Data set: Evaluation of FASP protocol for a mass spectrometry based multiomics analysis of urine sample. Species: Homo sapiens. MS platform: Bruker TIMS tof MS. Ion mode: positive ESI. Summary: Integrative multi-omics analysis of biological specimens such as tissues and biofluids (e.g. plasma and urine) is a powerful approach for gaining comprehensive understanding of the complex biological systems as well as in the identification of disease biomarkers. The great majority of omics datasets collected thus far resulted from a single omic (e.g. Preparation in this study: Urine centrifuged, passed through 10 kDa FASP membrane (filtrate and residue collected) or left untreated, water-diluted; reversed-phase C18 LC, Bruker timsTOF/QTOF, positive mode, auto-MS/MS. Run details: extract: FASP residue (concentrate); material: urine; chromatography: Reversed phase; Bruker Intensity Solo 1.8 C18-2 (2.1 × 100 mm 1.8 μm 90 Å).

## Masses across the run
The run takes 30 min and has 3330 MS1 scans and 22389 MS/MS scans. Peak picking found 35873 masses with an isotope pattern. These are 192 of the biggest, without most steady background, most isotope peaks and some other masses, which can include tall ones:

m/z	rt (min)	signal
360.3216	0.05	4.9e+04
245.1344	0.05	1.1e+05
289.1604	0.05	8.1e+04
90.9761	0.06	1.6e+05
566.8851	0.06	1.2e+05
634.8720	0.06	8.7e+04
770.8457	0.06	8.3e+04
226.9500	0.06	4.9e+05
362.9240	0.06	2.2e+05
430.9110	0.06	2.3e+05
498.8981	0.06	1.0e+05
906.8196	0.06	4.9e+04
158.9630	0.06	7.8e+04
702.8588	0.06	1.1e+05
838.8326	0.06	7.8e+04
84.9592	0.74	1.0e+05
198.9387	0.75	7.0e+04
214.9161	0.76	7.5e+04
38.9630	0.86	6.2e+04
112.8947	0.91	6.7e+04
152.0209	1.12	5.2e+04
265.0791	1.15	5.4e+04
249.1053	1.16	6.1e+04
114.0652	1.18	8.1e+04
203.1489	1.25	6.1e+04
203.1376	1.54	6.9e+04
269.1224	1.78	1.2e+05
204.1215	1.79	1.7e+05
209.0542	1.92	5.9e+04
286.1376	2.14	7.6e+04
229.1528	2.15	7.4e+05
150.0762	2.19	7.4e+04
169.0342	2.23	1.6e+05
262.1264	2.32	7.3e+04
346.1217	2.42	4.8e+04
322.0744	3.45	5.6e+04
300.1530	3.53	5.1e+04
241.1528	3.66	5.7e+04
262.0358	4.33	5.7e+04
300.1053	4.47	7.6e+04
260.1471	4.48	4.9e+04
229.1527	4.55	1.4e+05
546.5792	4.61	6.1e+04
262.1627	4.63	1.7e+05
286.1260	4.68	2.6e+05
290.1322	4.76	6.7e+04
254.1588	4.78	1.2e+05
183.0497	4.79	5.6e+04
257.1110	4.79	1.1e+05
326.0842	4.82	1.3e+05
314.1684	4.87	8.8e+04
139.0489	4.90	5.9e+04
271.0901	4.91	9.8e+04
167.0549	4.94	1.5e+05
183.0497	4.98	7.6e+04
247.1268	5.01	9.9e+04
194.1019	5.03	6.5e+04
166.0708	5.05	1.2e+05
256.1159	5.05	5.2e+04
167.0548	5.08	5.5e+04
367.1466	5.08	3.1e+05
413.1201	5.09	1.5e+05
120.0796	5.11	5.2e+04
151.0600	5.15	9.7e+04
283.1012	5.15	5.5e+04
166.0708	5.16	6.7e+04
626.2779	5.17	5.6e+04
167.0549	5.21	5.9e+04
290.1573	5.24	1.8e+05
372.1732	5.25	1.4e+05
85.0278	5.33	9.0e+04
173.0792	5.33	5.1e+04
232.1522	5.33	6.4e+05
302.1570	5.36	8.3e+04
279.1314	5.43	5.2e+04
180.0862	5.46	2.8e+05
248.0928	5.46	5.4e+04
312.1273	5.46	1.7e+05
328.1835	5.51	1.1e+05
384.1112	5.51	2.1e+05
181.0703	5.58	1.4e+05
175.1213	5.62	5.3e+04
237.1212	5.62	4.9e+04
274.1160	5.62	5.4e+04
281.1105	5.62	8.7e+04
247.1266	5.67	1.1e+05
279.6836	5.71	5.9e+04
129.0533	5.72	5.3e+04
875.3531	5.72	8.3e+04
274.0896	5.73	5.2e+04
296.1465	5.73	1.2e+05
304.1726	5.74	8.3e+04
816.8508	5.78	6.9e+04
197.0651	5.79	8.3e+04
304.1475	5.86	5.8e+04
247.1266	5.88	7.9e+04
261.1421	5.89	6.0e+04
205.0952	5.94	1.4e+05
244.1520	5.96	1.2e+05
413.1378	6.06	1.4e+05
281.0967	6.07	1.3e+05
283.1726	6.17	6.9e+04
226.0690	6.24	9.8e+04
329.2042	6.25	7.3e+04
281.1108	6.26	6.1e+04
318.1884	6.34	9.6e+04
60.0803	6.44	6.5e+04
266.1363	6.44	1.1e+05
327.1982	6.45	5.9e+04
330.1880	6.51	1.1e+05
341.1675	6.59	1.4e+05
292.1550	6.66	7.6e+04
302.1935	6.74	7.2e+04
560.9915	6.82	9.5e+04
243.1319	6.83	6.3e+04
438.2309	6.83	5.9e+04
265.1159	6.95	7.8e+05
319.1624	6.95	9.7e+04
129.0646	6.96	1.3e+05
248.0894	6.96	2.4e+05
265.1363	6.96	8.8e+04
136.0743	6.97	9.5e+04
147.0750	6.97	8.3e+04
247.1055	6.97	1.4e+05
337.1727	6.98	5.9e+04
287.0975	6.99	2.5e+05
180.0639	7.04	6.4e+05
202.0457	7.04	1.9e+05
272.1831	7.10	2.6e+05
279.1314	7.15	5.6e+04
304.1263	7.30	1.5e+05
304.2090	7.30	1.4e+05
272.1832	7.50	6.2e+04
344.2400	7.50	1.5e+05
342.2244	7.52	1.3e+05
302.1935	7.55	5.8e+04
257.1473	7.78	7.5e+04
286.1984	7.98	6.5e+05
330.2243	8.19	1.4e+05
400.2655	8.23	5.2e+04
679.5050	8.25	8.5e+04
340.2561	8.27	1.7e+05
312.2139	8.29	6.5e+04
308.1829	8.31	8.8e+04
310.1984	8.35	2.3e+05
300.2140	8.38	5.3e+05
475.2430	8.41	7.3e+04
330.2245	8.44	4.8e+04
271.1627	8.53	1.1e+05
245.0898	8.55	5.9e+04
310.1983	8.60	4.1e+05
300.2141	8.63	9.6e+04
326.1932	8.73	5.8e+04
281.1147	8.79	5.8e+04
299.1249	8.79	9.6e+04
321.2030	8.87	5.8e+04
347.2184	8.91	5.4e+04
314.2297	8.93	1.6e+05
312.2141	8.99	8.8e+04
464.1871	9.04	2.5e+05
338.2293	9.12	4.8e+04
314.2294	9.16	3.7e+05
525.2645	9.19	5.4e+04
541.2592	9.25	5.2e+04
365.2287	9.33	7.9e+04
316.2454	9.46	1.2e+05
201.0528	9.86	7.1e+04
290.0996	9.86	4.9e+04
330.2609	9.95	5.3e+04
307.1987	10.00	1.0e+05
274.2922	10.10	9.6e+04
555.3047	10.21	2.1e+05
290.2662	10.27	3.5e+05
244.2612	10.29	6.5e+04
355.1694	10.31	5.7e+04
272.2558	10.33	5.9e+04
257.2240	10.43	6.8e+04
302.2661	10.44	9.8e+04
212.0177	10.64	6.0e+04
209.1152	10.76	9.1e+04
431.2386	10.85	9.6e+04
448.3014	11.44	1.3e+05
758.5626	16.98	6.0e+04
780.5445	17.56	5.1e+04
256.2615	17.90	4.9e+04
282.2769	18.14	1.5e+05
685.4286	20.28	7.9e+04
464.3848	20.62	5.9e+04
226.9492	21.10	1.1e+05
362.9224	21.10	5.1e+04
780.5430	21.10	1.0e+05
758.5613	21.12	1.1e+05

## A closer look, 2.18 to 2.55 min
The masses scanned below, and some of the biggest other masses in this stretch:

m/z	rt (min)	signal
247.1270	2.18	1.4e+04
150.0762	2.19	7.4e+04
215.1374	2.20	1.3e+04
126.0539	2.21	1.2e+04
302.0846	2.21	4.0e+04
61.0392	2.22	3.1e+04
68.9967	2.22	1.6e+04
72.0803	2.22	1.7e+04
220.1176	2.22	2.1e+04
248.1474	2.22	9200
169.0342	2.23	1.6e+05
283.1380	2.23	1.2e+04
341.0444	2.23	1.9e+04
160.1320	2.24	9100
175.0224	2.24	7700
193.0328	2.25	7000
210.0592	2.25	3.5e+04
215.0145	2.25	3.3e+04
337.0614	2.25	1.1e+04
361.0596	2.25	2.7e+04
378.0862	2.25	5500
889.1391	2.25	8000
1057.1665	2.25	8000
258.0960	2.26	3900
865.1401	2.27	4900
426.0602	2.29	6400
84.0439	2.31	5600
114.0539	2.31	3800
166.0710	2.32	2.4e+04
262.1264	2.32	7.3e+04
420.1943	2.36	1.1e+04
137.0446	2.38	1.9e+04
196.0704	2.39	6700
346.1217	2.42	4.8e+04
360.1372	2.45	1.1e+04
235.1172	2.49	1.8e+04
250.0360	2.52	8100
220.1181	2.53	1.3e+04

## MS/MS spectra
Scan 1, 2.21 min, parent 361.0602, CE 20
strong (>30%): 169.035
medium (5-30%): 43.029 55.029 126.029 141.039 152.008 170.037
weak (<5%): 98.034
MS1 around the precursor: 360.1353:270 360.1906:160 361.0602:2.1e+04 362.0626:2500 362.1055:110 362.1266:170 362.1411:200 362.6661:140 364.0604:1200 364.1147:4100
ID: Formula candidates: C12H17N4O5S2+, score 0.38. Fragments with one fitting formula: 55.029 C2H3N2+.

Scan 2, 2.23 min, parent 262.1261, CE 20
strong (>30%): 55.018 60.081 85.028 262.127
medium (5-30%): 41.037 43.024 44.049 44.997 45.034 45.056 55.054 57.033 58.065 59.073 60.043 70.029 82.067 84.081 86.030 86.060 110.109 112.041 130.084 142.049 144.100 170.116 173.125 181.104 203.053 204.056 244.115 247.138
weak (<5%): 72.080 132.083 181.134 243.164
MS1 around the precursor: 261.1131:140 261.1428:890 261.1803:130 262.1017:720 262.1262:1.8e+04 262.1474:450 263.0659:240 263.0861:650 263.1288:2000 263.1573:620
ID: Level 3: CAR 4:1;O2 | C11H19NO6 | [M+H]+.
Assigned peaks: 262.127 C11H20NO6+ (precursor) | 203.053 C8H11O6+ | 170.116 C9H16NO2+ | 144.100 C7H14NO2+ | 142.049 C6H8NO3+ | 86.060 C4H8NO+ | 85.028 C4H5O2+ | 84.081 C5H10N+ | 72.080 C4H10N+ | 70.029 C3H4NO+ | 60.081 C3H10N+ | 60.043 C2H6NO+ | 58.065 C3H8N+ | 57.033 C3H5O+ | 55.054 C4H7+ | 55.018 C3H3O+ | 45.034 C2H5O+ | 44.997 CHO2+ | 44.049 C2H6N+

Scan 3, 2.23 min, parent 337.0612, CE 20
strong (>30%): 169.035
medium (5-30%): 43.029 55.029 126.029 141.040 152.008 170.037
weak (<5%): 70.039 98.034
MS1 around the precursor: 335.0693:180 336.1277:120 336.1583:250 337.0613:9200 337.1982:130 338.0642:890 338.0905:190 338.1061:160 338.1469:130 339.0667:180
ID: The ion is C10H9N8O6+.
Assigned peaks: 169.035 C5H5N4O3+ | 141.040 C4H5N4O2+ | 126.029 C4H4N3O2+ | 55.029 C2H3N2+

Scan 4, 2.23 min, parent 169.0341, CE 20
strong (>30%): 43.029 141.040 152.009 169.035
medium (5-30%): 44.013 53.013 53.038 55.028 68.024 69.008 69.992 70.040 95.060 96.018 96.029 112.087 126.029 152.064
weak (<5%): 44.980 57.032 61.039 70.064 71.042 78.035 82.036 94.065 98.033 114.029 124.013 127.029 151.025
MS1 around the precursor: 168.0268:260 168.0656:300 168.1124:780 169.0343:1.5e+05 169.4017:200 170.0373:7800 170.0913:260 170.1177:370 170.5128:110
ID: [M+H]+ of C5H4N4O3. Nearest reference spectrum Uric acid, O=c1[nH]c(=O)c2[nH]c(=O)[nH]c2[nH]1; the fit is partial, so an isomer is as likely. Compound class: Organoheterocyclic compounds / Imidazopyrimidines.
Assigned peaks: 169.035 C5H5N4O3+ (precursor) | 141.040 C4H5N4O2+ | 126.029 C4H4N3O2+ | 124.013 C4H2N3O2+ | 96.018 C3H2N3O+ | 69.992 C2NO2+ | 69.008 C2HN2O+ | 55.028 C2H3N2+ | 53.013 C2HN2+ | 44.013 CH2NO+

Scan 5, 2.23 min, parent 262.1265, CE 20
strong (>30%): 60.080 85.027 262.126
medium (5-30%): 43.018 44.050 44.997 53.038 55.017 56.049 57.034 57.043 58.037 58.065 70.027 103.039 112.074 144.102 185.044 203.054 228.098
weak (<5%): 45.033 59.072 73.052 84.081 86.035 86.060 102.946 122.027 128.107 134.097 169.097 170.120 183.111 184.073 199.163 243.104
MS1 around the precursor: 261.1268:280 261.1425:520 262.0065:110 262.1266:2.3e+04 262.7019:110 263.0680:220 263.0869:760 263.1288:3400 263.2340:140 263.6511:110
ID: [M+H]+ of CAR 4:1;O2, C11H19NO6 (rule-based lipid annotation). Only the carbons, unsaturation and extra oxygens of the chain are known.
Assigned peaks: 262.126 C11H20NO6+ (precursor) | 203.054 C8H11O6+ | 185.044 C8H9O5+ | 144.102 C7H14NO2+ | 103.039 C4H7O3+ | 85.027 C4H5O2+ | 84.081 C5H10N+ | 60.080 C3H10N+ | 58.065 C3H8N+ | 57.034 C3H5O+ | 56.049 C3H6N+ | 55.017 C3H3O+ | 53.038 C4H5+ | 45.033 C2H5O+ | 44.997 CHO2+ | 44.050 C2H6N+ | 43.018 C2H3O+

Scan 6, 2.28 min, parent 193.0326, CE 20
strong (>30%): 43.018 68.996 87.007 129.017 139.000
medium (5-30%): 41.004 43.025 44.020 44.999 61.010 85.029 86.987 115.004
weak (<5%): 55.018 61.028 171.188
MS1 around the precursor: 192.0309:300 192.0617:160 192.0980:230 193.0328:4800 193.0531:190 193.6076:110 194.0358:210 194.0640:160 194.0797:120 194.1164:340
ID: [M+H]+ of C6H8O7: Citric acid, O=C(O)CC(O)(CC(=O)O)C(=O)O, or an isomer much like it. Class: Carboxylic acids and derivatives.
Possible structures for C6H8O7 [M+H]+ (probability): Citric acid, O=C(O)CC(O)(CC(=O)O)C(=O)O 0.44 | none of these 0.56
Assigned peaks: 129.017 C5H5O4+ | 87.007 C3H3O3+ | 68.996 C3HO2+ | 43.018 C2H3O+

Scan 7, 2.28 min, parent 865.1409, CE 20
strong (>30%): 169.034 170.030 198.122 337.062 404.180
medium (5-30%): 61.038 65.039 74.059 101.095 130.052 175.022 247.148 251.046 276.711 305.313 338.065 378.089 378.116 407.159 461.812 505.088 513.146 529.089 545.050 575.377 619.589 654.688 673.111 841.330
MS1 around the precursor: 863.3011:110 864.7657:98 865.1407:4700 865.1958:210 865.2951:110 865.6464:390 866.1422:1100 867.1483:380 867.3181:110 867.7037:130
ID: Fragments with one fitting formula: 101.095 C6H13O+, 74.059 C3H8NO+, 65.039 C5H5+.

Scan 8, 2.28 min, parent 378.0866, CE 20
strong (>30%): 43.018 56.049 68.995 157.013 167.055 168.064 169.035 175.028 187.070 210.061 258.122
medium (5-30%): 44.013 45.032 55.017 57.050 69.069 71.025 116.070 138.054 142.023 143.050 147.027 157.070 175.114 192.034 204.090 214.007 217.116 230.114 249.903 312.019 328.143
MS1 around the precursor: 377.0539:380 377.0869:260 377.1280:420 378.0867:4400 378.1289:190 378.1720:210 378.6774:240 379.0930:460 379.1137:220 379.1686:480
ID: The ion is C12H12N9O6+. Another ion of the same compound would help confirm this.
Assigned peaks: 230.114 C10H12N7+ | 210.061 C7H8N5O3+ | 169.035 C5H5N4O3+ | 167.055 C6H7N4O2+ | 147.027 C5H7O5+ | 142.023 C4H4N3O3+ | 56.049 C3H6N+ | 55.017 C3H3O+ | 45.032 C2H5O+ | 44.013 CH2NO+ | 43.018 C2H3O+

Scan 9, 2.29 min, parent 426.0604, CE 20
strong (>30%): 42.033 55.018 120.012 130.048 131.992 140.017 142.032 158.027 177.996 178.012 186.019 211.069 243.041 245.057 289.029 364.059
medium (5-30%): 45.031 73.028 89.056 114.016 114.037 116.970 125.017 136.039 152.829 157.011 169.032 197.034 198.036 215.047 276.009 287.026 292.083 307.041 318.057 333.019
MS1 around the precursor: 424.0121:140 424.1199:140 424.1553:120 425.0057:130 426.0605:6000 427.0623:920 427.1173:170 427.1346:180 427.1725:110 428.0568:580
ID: Fragments with one fitting formula: 73.028 C3H5O2+, 42.033 C2H4N+.

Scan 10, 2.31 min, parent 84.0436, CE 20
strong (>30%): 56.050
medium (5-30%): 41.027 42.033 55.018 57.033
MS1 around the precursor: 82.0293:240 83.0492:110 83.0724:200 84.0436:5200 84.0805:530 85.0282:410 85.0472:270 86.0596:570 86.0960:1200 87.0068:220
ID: Ion C4H6NO+, likely [M+H]+ of C4H5NO; structure open.
Possible structures for C4H5NO [M+H]+ (probability): 5-methyl-1,2-oxazole, Cc1ccno1 0.09 | 1-(2H-azirin-3-yl)ethanone, CC(=O)C1=NC1 0.05 | CC1=C(O)C=N1 0.05 | none of these 0.81
Assigned peaks: 57.033 C3H5O+ | 56.050 C3H6N+ | 55.018 C3H3O+ | 42.033 C2H4N+

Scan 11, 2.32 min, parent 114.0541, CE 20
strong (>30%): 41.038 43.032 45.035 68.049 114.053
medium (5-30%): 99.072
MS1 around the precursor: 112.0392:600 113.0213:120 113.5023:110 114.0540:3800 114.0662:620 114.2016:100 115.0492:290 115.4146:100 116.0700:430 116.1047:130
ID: Ion C5H8NO2+, likely [M+H]+ of C5H7NO2; structure open.
Possible structures for C5H7NO2 [M+H]+ (probability): 1-Pyrroline-5-carboxylic acid, O=C(O)C1CCC=N1 0.14 | 2,5-Dihydro-1H-pyrrole-2-carboxylic acid, O=C(O)C1C=CCN1 0.05 | none of these 0.81
Assigned peaks: 114.053 C5H8NO2+ (precursor) | 68.049 C4H6N+ | 41.038 C3H5+

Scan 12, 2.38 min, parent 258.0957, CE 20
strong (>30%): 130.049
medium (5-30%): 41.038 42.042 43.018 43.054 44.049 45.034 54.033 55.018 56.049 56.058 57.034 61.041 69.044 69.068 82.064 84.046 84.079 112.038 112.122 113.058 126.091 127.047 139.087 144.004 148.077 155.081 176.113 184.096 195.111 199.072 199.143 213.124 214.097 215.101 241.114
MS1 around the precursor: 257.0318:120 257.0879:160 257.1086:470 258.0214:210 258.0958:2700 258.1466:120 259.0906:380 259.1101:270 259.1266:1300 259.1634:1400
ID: Mass differences fit C6H10O4 to 112.038, C8H13NO5 to 55.018. Fragments with one fitting formula: 130.049 C5H8NO3+, 112.038 C5H6NO2+, 82.064 C5H8N+, 69.044 C3H5N2+, 56.049 C3H6N+, 54.033 C3H4N+, 45.034 C2H5O+, 44.049 C2H6N+, 43.054 C3H7+, 43.018 C2H3O+, 41.038 C3H5+.

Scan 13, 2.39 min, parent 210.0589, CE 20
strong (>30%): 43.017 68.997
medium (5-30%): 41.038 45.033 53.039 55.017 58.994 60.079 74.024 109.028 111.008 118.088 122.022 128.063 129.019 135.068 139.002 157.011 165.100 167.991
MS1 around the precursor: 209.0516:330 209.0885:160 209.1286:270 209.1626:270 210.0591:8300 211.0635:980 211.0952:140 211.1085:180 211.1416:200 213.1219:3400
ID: Tentative composition C6H12NO7+.
Possible structures for C6H8O7 [M+NH4]+ (probability): Citric acid, O=C(O)CC(O)(CC(=O)O)C(=O)O 0.21 | none of these 0.79
Assigned peaks: 157.011 C6H5O5+ | 111.008 C5H3O3+ | 68.997 C3HO2+ | 55.017 C3H3O+ | 53.039 C4H5+ | 45.033 C2H5O+ | 43.017 C2H3O+ | 41.038 C3H5+

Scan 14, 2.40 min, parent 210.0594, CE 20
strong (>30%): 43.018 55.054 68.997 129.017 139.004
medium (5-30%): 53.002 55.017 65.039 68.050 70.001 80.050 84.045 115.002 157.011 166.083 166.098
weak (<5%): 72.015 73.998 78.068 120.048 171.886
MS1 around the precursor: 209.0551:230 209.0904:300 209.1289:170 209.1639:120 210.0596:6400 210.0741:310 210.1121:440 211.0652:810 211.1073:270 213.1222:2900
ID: [M+NH4]+ of C6H8O7; best candidate, uncertain: Citric acid, O=C(O)CC(O)(CC(=O)O)C(=O)O. Class: Carboxylic acids and derivatives. A better scan would help confirm this.
Possible structures for C6H8O7 [M+NH4]+ (probability): Citric acid, O=C(O)CC(O)(CC(=O)O)C(=O)O 0.68 | 2-(dioxiran-3-ylmethyl)-2-hydroxybutanedioic acid, O=C(O)CC(O)(CC1OO1)C(=O)O 0.06 | 2-[(3R)-3,5,5-trihydroxy-2-oxooxolan-3-yl]acetic acid, O=C(O)CC1(O)CC(O)(O)OC1=O 0.06 | none of these 0.20
Assigned peaks: 129.017 C5H5O4+ | 115.002 C4H3O4+ | 68.997 C3HO2+ | 65.039 C5H5+ | 55.054 C4H7+ | 55.017 C3H3O+ | 53.002 C3HO+ | 43.018 C2H3O+

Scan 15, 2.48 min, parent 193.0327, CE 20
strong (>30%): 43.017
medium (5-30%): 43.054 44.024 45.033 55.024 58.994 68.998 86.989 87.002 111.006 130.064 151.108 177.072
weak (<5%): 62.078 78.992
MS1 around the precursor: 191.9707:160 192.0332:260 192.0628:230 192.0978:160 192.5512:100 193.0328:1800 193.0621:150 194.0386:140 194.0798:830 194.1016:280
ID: Ion C6H9O7+, likely [M+H]+ of C6H8O7; structure open.

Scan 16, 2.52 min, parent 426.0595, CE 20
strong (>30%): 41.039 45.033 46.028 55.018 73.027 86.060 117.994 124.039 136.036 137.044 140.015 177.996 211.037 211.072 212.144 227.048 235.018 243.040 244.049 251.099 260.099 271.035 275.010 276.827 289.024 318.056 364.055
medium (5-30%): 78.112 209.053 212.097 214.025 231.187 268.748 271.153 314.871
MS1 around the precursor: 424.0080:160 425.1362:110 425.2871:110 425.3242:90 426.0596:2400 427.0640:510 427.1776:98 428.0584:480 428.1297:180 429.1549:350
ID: Fragments with one fitting formula: 137.044 C5H5N4O+, 86.060 C4H8NO+, 73.027 C3H5O2+, 55.018 C3H3O+, 45.033 C2H5O+, 41.039 C3H5+.

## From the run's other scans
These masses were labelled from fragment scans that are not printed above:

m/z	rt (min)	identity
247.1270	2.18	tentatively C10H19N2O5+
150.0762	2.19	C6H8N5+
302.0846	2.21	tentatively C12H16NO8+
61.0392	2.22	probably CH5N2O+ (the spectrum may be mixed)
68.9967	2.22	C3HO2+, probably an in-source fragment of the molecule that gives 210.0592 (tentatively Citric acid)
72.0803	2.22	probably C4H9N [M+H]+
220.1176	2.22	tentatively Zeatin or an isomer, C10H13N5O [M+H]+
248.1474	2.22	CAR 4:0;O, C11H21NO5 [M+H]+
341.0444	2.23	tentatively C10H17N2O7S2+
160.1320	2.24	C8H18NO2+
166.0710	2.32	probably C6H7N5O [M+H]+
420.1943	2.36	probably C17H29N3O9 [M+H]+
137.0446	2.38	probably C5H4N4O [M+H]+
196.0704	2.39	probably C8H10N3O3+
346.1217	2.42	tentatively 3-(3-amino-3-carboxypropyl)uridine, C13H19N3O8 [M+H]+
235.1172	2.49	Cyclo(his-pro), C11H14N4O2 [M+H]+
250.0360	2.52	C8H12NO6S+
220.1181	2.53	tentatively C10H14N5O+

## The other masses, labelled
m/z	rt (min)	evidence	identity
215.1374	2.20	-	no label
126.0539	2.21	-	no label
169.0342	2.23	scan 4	tentatively Uric acid or an isomer, C5H4N4O3 [M+H]+
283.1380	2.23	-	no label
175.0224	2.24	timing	probably [M+H-H2O]+ of the molecule that gives 193.0328 (Citric acid or an isomer)
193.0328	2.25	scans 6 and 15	Citric acid or an isomer, C6H8O7 [M+H]+
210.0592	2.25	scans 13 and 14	tentatively Citric acid, C6H8O7 [M+NH4]+
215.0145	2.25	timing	probably [M+Na]+ of the molecule that gives 193.0328 (Citric acid or an isomer)
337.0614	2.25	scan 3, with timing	probably [2M+H]+ of the molecule that gives 169.0342 (tentatively Uric acid or an isomer)
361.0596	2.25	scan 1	no label
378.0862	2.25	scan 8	probably C12H12N9O6+
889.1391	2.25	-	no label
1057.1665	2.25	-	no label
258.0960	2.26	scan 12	no label
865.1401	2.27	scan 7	no label
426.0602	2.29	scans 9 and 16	no label
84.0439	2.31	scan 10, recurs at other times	probably C4H5NO [M+H]+ (perhaps background, or a peak's tail)
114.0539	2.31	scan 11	probably C5H7NO2 [M+H]+
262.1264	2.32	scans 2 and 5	CAR 4:1;O2, C11H19NO6 [M+H]+
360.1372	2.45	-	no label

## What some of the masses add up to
- At 2.23 min, 2 masses probably come from one molecule, tentatively Uric acid or an isomer (C5H4N4O3): 169.0342 [M+H]+ and 337.0614 [2M+H]+.
- At 2.25 min, 3 masses probably come from one molecule, Citric acid or an isomer (C6H8O7): 193.0328 [M+H]+, 215.0145 [M+Na]+ and 175.0224 [M+H-H2O]+.
- At 2.25 min, 2 masses probably come from one molecule, tentatively Citric acid (C6H8O7): 210.0592 [M+NH4]+ and 68.9967 fragment.